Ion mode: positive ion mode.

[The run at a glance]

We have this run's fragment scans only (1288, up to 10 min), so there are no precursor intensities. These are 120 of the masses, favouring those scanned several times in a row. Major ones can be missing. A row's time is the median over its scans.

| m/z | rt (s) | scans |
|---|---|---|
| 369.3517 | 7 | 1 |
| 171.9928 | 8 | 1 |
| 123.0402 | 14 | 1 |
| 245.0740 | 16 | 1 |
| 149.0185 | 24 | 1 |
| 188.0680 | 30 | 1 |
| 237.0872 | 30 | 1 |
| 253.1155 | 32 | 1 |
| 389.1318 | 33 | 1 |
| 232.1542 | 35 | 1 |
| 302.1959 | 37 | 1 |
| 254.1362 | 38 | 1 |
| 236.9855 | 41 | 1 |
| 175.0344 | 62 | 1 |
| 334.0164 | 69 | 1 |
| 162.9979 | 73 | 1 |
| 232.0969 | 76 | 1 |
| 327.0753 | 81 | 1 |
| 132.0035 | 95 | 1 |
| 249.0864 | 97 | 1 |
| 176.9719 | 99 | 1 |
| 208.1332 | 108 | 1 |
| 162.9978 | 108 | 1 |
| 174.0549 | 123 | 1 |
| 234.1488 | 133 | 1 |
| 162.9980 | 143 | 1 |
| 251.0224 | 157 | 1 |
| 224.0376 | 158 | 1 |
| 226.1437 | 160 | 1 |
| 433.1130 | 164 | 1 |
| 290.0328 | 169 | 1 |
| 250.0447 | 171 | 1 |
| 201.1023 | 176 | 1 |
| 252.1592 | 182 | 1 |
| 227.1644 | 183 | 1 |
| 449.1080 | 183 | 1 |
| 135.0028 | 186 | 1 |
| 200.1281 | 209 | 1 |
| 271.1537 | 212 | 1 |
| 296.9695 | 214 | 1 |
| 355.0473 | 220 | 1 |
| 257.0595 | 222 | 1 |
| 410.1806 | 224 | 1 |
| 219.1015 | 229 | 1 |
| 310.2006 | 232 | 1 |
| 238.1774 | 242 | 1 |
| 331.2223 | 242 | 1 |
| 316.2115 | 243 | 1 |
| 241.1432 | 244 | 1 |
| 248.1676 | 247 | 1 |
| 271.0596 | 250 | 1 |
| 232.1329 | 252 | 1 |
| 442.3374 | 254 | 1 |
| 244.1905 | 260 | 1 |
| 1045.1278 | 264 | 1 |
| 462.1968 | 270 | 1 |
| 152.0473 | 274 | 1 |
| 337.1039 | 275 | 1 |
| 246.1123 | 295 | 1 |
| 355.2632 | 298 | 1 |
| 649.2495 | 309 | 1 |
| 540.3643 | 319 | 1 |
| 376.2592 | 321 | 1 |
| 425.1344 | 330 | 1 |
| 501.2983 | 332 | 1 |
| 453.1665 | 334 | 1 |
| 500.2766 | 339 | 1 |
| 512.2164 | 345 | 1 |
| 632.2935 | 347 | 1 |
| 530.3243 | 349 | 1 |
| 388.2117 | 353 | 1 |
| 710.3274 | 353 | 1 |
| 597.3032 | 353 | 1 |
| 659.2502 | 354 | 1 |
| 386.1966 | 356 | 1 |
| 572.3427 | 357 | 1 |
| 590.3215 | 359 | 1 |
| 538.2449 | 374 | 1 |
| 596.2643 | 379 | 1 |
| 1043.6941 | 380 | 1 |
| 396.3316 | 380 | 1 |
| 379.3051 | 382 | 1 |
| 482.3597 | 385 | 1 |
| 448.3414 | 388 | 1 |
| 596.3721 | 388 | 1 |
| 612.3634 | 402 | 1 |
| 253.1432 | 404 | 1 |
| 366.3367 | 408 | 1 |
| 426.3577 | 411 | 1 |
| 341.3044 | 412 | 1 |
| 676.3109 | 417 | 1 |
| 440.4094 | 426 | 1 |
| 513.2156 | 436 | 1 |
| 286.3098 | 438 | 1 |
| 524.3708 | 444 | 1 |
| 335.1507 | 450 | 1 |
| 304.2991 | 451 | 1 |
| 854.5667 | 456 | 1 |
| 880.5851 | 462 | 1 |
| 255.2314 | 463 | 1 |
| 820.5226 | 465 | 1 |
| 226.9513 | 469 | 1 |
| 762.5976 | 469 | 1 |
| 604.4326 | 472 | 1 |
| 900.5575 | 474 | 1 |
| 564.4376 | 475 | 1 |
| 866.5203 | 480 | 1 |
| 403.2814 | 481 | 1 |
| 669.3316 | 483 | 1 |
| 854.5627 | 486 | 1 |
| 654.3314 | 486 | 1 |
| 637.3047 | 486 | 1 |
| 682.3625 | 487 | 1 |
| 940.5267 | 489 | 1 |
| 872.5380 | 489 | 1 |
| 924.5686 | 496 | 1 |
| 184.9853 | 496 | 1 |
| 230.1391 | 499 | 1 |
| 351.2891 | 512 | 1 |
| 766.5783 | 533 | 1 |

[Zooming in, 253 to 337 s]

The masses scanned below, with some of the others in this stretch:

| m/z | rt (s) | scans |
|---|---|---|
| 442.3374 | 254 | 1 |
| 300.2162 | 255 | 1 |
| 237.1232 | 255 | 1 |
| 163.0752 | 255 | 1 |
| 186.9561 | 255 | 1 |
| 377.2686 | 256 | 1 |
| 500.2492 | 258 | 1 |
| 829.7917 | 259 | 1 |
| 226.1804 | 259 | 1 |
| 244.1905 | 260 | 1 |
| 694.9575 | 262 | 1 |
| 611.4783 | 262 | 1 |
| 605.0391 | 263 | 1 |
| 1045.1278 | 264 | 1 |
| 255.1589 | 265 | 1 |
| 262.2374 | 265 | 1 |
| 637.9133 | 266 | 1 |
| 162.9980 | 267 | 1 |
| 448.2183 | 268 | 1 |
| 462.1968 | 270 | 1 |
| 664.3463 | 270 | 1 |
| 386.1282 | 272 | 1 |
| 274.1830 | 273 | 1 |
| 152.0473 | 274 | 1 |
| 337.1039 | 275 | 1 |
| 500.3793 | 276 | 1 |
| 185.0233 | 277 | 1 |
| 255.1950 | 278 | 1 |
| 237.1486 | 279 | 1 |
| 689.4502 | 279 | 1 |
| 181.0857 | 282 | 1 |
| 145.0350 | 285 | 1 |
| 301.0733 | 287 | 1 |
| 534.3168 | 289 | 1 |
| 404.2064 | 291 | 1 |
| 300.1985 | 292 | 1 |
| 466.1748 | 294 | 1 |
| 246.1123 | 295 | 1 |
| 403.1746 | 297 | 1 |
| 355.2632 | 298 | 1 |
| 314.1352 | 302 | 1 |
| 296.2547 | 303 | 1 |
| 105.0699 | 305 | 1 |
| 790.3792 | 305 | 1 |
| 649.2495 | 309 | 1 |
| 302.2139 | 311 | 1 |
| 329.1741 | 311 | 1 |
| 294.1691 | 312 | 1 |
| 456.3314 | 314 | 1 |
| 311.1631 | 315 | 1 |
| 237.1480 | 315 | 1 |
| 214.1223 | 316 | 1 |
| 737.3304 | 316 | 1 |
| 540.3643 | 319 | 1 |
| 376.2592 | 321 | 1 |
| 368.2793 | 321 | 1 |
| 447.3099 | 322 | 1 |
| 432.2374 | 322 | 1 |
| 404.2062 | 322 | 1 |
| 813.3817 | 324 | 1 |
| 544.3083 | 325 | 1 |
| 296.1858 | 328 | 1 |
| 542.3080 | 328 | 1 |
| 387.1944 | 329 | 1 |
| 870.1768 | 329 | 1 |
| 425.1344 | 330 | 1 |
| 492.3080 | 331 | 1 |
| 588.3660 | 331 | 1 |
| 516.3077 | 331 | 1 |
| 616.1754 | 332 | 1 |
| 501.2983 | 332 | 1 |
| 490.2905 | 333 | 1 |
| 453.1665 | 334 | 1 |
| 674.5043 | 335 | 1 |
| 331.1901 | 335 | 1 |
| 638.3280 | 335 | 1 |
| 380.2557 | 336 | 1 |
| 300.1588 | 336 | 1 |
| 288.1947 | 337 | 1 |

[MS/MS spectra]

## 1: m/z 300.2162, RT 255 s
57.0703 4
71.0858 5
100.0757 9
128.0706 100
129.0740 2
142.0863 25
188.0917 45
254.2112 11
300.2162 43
Ion C16H30NO4+, likely [M+H]+ of C16H29NO4; structure open. Confidence 0.99.
Peak assignments:
  71.0858 C5H11+
  100.0757 C5H10NO+
  128.0706 C6H10NO2+
  142.0863 C7H12NO2+
  188.0917 C8H14NO4+
  254.2112 C15H28NO2+ loss of CH2O2
  300.2162 C16H30NO4+ (precursor)
Possible structures for C16H29NO4 [M+H]+ (probability):
  4-(2-ethylhexoxy)-4-oxo-2-pyrrolidin-1-ylbutanoic acid, CCCCC(CC)COC(=O)CC(C(=O)O)N1CCCC1, p=22%
  CCCCC(CC)COC(=O)CCN1CCCC1C(=O)O (in silico), p=8%
  something else, p=70%

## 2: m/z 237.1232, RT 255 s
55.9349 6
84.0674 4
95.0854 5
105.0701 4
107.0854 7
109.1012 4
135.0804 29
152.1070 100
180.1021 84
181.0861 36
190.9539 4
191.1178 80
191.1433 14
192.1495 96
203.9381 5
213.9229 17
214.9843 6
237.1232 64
Ion C12H17N2O3+, likely [M+H]+ of C12H16N2O3; structure open. Confidence 0.97.
Peak assignments:
  95.0854 C7H11+
  107.0854 C8H11+
  135.0804 C9H11O+
  152.1070 C9H14NO+ loss of C3H3NO2
  180.1021 C10H14NO2+ loss of C2H3NO
  181.0861 C10H13O3+ loss of C2H4N2
  191.1178 C11H15N2O+ loss of CH2O2
  237.1232 C12H17N2O3+ (precursor)
Possible structures for C12H16N2O3 [M+H]+ (probability):
  CCCCc1ccc(C(=O)NCC(=O)O)nc1 (in silico), p=22%
  something else, p=78%

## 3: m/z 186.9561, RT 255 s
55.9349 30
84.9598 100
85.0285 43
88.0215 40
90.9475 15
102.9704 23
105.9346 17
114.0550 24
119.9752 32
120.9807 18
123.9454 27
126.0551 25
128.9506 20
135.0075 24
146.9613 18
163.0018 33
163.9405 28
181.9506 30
Likely inorganic or metal-containing ion. Confidence 0.65.

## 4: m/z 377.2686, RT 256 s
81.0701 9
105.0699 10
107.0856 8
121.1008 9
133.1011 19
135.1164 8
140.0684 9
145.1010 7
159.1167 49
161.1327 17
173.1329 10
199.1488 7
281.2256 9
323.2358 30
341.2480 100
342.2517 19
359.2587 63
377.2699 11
Level 3: related to the [M+H]+ ion of Carda-5,20(22)-dienolide, 3,14-dihydroxy-, (3beta,9xi)-, CC12CCC(O)CC1=CCC1C2CCC2(C)C(C3=CC(=O)OC3)CCC12O, with +H4 (+4.0313 Da). 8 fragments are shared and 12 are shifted. Ion C23H37O4+, neutral C23H36O4. Treat the relationship as a lead only.
Peak assignments:
  81.0701 C6H9+
  105.0699 C8H9+
  107.0856 C8H11+
  121.1008 C9H13+
  133.1011 C10H13+
  135.1164 C10H15+
  145.1010 C11H13+
  159.1167 C12H15+
  161.1327 C12H17+
  173.1329 C13H17+
  199.1488 C15H19+
  281.2256 C21H29+
  323.2358 C23H31O+ loss of 3 H2O
  341.2480 C23H33O2+ loss of 2 H2O
  359.2587 C23H35O3+ loss of H2O
  377.2699 C23H37O4+ (precursor)

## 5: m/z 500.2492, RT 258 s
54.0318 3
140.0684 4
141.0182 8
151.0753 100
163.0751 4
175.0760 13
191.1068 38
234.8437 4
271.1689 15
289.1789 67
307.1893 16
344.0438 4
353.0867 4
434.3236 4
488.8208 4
Ion C24H38NO10+, likely [M+NH4]+ of C24H34O10; structure open. Confidence 0.96.
Peak assignments:
  141.0182 C6H5O4+
  151.0753 C9H11O2+
  163.0751 C10H11O2+
  175.0760 C11H11O2+
  191.1068 C12H15O2+
  271.1689 C18H23O2+
  289.1789 C18H25O3+
  307.1893 C18H27O4+

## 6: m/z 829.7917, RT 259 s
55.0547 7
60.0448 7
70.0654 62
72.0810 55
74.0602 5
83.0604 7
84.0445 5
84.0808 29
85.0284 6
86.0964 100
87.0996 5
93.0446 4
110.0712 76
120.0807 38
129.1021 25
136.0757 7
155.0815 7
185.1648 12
By mass alone: 155.0815 C7H11N2O2+, 136.0757 C8H10NO+, 129.1021 C6H13N2O+, 120.0807 C8H10N+, 110.0712 C5H8N3+, 86.0964 C5H12N+, 85.0284 C4H5O2+, 84.0808 C5H10N+, 83.0604 C4H7N2+, 74.0602 C3H8NO+, 72.0810 C4H10N+, 70.0654 C4H8N+, 60.0448 C2H6NO+, 55.0547 C4H7+.

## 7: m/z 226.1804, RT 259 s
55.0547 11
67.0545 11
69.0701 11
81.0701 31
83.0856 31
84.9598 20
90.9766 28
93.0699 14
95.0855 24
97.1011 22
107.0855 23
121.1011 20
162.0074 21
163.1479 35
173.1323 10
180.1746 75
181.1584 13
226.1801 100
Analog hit: FA 13:1;O2 | [M+H-H2O]+ | delta -0.9840 | +HN -O. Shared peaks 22, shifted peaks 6. That gives C13H24NO2+. The scaffold is a hypothesis.
Peak assignments:
  55.0547 C4H7+
  67.0545 C5H7+
  69.0701 C5H9+
  81.0701 C6H9+
  83.0856 C6H11+
  93.0699 C7H9+
  95.0855 C7H11+
  97.1011 C7H13+
  107.0855 C8H11+
  121.1011 C9H13+
  163.1479 C12H19+ loss of CH5NO2
  180.1746 C12H22N+ loss of CH2O2
  181.1584 C12H21O+ loss of CH3NO
  226.1801 C13H24NO2+ (precursor)

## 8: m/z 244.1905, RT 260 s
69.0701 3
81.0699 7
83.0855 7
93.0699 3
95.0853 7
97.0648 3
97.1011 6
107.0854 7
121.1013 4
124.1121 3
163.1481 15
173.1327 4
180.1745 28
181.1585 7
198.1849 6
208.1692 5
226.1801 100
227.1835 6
Ion C13H26NO3+, likely [M+H]+ of C13H25NO3; structure open. Confidence 0.99. Likely class: Fatty Acyls.
Peak assignments:
  81.0699 C6H9+
  83.0855 C6H11+
  95.0853 C7H11+
  97.1011 C7H13+
  107.0854 C8H11+
  121.1013 C9H13+
  163.1481 C12H19+
  173.1327 C13H17+
  180.1745 C12H22N+ loss of CH2O2 + H2O
  181.1585 C12H21O+ loss of CH5NO2
  198.1849 C12H24NO+ loss of CH2O2
  208.1692 C13H22NO+ loss of 2 H2O
  226.1801 C13H24NO2+ loss of H2O
Possible structures for C13H25NO3 [M+H]+ (probability):
  13-amino-13-oxotridecanoic acid, NC(=O)CCCCCCCCCCCC(=O)O (in silico), p=21%
  something else, p=79%

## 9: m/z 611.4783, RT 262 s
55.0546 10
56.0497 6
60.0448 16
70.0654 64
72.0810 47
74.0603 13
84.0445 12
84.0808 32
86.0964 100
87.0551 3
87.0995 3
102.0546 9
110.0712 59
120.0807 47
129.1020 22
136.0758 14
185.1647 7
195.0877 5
By mass alone: 136.0758 C8H10NO+, 120.0807 C8H10N+, 110.0712 C5H8N3+, 102.0546 C4H8NO2+, 86.0964 C5H12N+, 84.0808 C5H10N+, 84.0445 C4H6NO+, 74.0603 C3H8NO+, 72.0810 C4H10N+, 70.0654 C4H8N+, 60.0448 C2H6NO+, 56.0497 C3H6N+, 55.0546 C4H7+.

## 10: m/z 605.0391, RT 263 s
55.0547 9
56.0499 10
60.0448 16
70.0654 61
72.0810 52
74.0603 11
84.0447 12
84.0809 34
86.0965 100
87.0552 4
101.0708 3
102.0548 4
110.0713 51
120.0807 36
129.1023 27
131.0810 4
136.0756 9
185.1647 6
By mass alone: 136.0756 C8H10NO+, 129.1023 C6H13N2O+, 120.0807 C8H10N+, 110.0713 C5H8N3+, 86.0965 C5H12N+, 84.0809 C5H10N+, 84.0447 C4H6NO+, 74.0603 C3H8NO+, 72.0810 C4H10N+, 70.0654 C4H8N+, 60.0448 C2H6NO+, 56.0499 C3H6N+, 55.0547 C4H7+.

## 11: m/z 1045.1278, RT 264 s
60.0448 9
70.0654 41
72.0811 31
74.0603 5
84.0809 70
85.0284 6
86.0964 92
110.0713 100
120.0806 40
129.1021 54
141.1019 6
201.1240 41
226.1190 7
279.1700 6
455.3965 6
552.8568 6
By mass alone: 129.1021 C6H13N2O+, 120.0806 C8H10N+, 110.0713 C5H8N3+, 86.0964 C5H12N+, 85.0284 C4H5O2+, 84.0809 C5H10N+, 74.0603 C3H8NO+, 72.0811 C4H10N+, 70.0654 C4H8N+, 60.0448 C2H6NO+.

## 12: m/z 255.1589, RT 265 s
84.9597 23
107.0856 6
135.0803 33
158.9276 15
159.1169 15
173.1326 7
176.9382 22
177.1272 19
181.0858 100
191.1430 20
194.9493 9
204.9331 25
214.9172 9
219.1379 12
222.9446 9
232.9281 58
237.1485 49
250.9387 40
Ion C14H23O4+, likely [M+H]+ of C14H22O4; structure open. Confidence 0.97.
Peak assignments:
  107.0856 C8H11+
  135.0803 C9H11O+
  159.1169 C12H15+
  173.1326 C13H17+
  177.1272 C12H17O+ loss of C2H6O3
  181.0858 C10H13O3+ loss of C4H10O
  191.1430 C13H19O+ loss of CH2O2 + H2O
  219.1379 C14H19O2+ loss of 2 H2O
  237.1485 C14H21O3+ loss of H2O

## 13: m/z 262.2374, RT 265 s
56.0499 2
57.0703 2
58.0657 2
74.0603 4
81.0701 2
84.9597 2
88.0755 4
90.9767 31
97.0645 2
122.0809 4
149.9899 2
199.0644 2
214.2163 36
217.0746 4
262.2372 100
The ion is C14H32NO3+. Confidence 0.94. Likely class: Organonitrogen compounds.
Peak assignments:
  56.0499 C3H6N+
  57.0703 C4H9+
  58.0657 C3H8N+
  74.0603 C3H8NO+
  81.0701 C6H9+
  88.0755 C4H10NO+
  97.0645 C6H9O+
  122.0809 C4H12NO3+
  214.2163 C13H28NO+ loss of CH4O2
  262.2372 C14H32NO3+ (precursor)
Possible structures for C14H32NO3 [M]+ (probability):
  CCCCCCCCCC[N+](O)(CCO)CCO (in silico), p=15%
  something else, p=85%

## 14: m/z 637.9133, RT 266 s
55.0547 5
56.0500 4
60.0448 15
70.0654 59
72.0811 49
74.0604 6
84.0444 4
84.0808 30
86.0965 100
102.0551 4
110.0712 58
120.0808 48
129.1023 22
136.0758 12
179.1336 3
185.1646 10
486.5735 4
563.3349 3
By mass alone: 136.0758 C8H10NO+, 129.1023 C6H13N2O+, 120.0808 C8H10N+, 110.0712 C5H8N3+, 86.0965 C5H12N+, 84.0808 C5H10N+, 74.0604 C3H8NO+, 72.0811 C4H10N+, 70.0654 C4H8N+, 60.0448 C2H6NO+, 55.0547 C4H7+.

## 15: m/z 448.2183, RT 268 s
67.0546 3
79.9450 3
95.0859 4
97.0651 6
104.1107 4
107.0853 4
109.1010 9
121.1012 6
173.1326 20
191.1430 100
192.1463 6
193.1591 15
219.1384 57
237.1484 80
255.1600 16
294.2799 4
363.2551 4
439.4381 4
Ion C20H34NO10+, likely [M+NH4]+ of C20H30O10; structure open. Confidence 0.98.
Peak assignments:
  97.0651 C6H9O+
  107.0853 C8H11+
  109.1010 C8H13+
  121.1012 C9H13+
  173.1326 C13H17+
  191.1430 C13H19O+
  193.1591 C13H21O+
  219.1384 C14H19O2+
  237.1484 C14H21O3+
  255.1600 C14H23O4+

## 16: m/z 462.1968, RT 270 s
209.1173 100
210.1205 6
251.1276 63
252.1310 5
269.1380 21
Ion C20H32NO11+, likely [M+NH4]+ of C20H28O11; structure open. Confidence 0.99.
Peak assignments:
  209.1173 C12H17O3+
  251.1276 C14H19O4+
  269.1380 C14H21O5+

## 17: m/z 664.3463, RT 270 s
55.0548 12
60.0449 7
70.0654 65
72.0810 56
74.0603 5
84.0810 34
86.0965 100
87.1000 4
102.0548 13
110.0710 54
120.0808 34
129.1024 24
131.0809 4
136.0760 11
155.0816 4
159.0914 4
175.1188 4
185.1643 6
By mass alone: 136.0760 C8H10NO+, 129.1024 C6H13N2O+, 120.0808 C8H10N+, 110.0710 C5H8N3+, 102.0548 C4H8NO2+, 86.0965 C5H12N+, 84.0810 C5H10N+, 72.0810 C4H10N+, 70.0654 C4H8N+, 60.0449 C2H6NO+, 55.0548 C4H7+.

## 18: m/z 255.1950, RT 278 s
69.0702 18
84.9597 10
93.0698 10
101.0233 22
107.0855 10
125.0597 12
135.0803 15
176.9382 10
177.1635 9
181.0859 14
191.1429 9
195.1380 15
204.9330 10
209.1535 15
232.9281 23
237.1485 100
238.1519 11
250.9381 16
Ion formula probably C15H27O3+. Some main peaks are unassigned, so the spectrum may be mixed.

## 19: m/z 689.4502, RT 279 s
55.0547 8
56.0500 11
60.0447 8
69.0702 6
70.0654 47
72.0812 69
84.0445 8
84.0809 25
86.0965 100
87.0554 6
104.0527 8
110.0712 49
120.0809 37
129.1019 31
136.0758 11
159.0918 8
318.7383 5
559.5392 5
By mass alone: 159.0918 C10H11N2+, 136.0758 C8H10NO+, 120.0809 C8H10N+, 110.0712 C5H8N3+, 87.0554 C3H7N2O+, 86.0965 C5H12N+, 84.0809 C5H10N+, 84.0445 C4H6NO+, 72.0812 C4H10N+, 70.0654 C4H8N+, 69.0702 C5H9+, 60.0447 C2H6NO+, 56.0500 C3H6N+, 55.0547 C4H7+.

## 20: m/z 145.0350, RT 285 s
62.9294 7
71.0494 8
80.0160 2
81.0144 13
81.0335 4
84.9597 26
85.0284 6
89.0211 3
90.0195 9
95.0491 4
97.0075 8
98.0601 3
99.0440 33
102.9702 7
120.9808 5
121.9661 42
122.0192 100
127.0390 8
By mass alone: 99.0440 C5H7O2+, 85.0284 C4H5O2+.

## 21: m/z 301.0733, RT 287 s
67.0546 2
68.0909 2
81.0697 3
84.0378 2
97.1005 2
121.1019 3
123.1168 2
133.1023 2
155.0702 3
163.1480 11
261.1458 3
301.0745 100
Ion formula probably C18H15NaOP+. Another ion of the same compound would help confirm this.

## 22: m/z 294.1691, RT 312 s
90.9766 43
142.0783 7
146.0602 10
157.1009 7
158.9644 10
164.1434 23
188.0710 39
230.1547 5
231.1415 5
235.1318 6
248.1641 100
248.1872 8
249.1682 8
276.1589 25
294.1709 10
Ion formula probably C16H24NO4+. Confidence 0.59.
Peak assignments:
  146.0602 C9H8NO+
  157.1009 C12H13+
  164.1434 C11H18N+
  230.1547 C15H20NO+ loss of CH2O2 + H2O
  235.1318 C14H19O3+ loss of C2H5NO
  248.1641 C15H22NO2+ loss of CH2O2
  276.1589 C16H22NO3+ loss of H2O
  294.1709 C16H24NO4+ (precursor)

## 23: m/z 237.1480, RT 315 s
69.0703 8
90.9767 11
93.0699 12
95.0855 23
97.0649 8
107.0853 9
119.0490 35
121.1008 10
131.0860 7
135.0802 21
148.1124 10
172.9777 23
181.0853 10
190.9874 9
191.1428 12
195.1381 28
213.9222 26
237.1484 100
Losses from the precursor: C2H2O to 195.1381, CH2O2 to 191.1428, C4H8 to 181.0853. By mass alone: 135.0802 C9H11O+, 131.0860 C10H11+, 121.1008 C9H13+, 107.0853 C8H11+, 97.0649 C6H9O+, 95.0855 C7H11+, 93.0699 C7H9+, 69.0703 C5H9+.

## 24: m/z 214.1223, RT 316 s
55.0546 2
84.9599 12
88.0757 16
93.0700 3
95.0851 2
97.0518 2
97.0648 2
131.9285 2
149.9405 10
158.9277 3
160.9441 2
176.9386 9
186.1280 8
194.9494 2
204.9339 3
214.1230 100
The ion is C14H16NO+. This scan alone may not settle the call.

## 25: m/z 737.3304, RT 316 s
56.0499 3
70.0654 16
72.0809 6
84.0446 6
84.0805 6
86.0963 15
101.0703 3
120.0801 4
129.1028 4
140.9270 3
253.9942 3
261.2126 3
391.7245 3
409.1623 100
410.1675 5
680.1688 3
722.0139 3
By mass alone: 86.0963 C5H12N+, 84.0805 C5H10N+, 84.0446 C4H6NO+, 72.0809 C4H10N+, 70.0654 C4H8N+. Ranked ion formulas (unconfirmed): C36H53N2O12S+, score 0.13.

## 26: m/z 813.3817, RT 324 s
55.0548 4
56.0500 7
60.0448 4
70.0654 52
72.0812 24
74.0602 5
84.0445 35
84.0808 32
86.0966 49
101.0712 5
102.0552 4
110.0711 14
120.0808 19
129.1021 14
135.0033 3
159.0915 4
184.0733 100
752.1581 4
By mass alone: 129.1021 C6H13N2O+, 120.0808 C8H10N+, 110.0711 C5H8N3+, 86.0966 C5H12N+, 84.0808 C5H10N+, 84.0445 C4H6NO+, 74.0602 C3H8NO+, 72.0812 C4H10N+, 70.0654 C4H8N+, 56.0500 C3H6N+.

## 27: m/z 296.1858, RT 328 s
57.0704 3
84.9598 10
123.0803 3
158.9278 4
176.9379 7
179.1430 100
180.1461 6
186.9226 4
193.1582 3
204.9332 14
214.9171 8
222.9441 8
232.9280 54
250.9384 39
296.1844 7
Ion formula probably C16H26NO4+. Some main peaks are unassigned, so the spectrum may be mixed.

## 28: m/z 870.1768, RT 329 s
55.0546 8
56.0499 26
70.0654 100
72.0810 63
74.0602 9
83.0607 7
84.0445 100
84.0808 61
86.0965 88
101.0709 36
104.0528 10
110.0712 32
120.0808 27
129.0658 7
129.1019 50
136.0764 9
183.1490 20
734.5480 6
By mass alone: 136.0764 C8H10NO+, 129.0658 C5H9N2O2+, 120.0808 C8H10N+, 110.0712 C5H8N3+, 101.0709 C4H9N2O+, 86.0965 C5H12N+, 84.0808 C5H10N+, 84.0445 C4H6NO+, 83.0607 C4H7N2+, 74.0602 C3H8NO+, 72.0810 C4H10N+, 70.0654 C4H8N+, 56.0499 C3H6N+, 55.0546 C4H7+.

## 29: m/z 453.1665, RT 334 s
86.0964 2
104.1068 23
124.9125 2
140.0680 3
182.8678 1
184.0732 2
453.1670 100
By mass alone: 104.1068 C5H14NO+, 86.0964 C5H12N+. Ranked ion formulas (unconfirmed): C19H30N2NaO7S+, score 0.27.

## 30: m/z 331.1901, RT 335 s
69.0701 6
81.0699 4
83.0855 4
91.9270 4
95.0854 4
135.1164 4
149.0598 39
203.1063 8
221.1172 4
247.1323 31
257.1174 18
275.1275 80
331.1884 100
Ion formula probably C20H27O4+. Confidence 0.85.
Peak assignments:
  69.0701 C5H9+
  81.0699 C6H9+
  83.0855 C6H11+
  95.0854 C7H11+
  135.1164 C10H15+
  149.0598 C9H9O2+
  203.1063 C13H15O2+
  221.1172 C13H17O3+
  247.1323 C15H19O3+ loss of C5H8O
  257.1174 C16H17O3+ loss of C4H10O
  275.1275 C16H19O4+ loss of C4H8
  331.1884 C20H27O4+ (precursor)

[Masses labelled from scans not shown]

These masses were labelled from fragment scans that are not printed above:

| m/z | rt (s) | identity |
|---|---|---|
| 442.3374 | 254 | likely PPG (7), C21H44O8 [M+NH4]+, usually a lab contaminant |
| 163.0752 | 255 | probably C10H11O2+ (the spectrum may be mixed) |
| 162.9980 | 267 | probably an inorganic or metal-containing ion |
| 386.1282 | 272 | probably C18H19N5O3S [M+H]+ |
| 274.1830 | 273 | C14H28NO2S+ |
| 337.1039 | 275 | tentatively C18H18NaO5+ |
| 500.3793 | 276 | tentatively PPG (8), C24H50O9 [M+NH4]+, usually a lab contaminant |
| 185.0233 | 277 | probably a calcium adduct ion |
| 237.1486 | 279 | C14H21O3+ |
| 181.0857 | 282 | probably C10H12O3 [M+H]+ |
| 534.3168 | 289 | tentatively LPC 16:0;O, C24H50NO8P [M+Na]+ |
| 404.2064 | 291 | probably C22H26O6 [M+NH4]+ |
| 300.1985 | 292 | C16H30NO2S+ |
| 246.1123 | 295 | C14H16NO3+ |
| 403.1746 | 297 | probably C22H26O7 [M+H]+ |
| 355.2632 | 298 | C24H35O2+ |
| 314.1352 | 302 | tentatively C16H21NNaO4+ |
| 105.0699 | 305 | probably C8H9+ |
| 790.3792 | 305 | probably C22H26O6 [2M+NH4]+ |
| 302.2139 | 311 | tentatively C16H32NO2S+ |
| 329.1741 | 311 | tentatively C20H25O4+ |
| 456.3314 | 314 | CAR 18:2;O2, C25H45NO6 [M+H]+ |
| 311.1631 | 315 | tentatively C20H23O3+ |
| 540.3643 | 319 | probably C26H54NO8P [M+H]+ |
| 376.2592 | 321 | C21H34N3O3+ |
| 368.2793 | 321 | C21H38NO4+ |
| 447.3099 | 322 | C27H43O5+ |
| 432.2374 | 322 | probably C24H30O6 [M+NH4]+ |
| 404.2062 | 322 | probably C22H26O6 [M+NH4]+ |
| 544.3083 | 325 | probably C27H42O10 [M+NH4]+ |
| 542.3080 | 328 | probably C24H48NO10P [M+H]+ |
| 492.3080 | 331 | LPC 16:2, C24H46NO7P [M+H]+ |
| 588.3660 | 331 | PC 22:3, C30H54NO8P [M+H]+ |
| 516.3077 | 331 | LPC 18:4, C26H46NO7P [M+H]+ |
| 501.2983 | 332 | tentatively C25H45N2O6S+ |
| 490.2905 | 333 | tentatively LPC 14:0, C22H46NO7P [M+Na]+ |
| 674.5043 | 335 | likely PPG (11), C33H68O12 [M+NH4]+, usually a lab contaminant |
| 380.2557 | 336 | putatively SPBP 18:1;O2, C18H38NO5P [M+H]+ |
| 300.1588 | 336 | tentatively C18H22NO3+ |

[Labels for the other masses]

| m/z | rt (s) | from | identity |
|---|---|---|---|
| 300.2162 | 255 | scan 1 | probably C16H29NO4 [M+H]+ |
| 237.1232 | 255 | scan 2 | probably C12H16N2O3 [M+H]+ |
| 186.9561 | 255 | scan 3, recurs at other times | probably an inorganic or metal-containing ion (perhaps background, or a peak's tail) |
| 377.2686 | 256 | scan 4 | probably C23H36O4 [M+H]+ |
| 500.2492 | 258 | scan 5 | probably C24H34O10 [M+NH4]+ |
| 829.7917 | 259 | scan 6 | unlabelled |
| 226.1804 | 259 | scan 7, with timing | probably [M+H-H2O]+ of the molecule that gives 244.1905 (C13H25NO3) |
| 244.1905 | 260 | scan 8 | probably C13H25NO3 [M+H]+ |
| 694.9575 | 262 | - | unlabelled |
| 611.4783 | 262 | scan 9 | unlabelled |
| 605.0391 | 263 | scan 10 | unlabelled |
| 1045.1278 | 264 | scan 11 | unlabelled |
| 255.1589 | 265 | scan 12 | probably C14H22O4 [M+H]+ |
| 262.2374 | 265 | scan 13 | C14H32NO3+ |
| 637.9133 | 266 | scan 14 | unlabelled |
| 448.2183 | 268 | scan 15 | probably C20H30O10 [M+NH4]+ |
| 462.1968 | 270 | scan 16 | probably C20H28O11 [M+NH4]+ |
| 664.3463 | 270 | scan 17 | unlabelled |
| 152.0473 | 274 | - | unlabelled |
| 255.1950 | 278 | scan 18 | tentatively C15H27O3+ (the spectrum may be mixed) |
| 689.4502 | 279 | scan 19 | unlabelled |
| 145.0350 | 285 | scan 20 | unlabelled |
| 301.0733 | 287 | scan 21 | tentatively C18H15NaOP+ |
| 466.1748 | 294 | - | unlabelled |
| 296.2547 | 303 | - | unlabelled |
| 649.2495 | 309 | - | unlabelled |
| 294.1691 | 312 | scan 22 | tentatively C16H24NO4+ |
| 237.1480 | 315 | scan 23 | unlabelled |
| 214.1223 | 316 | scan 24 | probably C14H16NO+ |
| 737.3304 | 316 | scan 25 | unlabelled |
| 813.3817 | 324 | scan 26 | unlabelled |
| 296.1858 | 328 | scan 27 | tentatively C16H26NO4+ (the spectrum may be mixed) |
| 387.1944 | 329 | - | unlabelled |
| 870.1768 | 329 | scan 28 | unlabelled |
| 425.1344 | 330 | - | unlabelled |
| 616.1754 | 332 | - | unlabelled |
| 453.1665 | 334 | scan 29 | unlabelled |
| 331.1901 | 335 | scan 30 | tentatively C20H27O4+ |
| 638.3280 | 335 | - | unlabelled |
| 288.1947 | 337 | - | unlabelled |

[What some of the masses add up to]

- At 260 s, 2 masses probably come from one molecule, C13H25NO3: 244.1905 [M+H]+ and 226.1804 [M+H-H2O]+.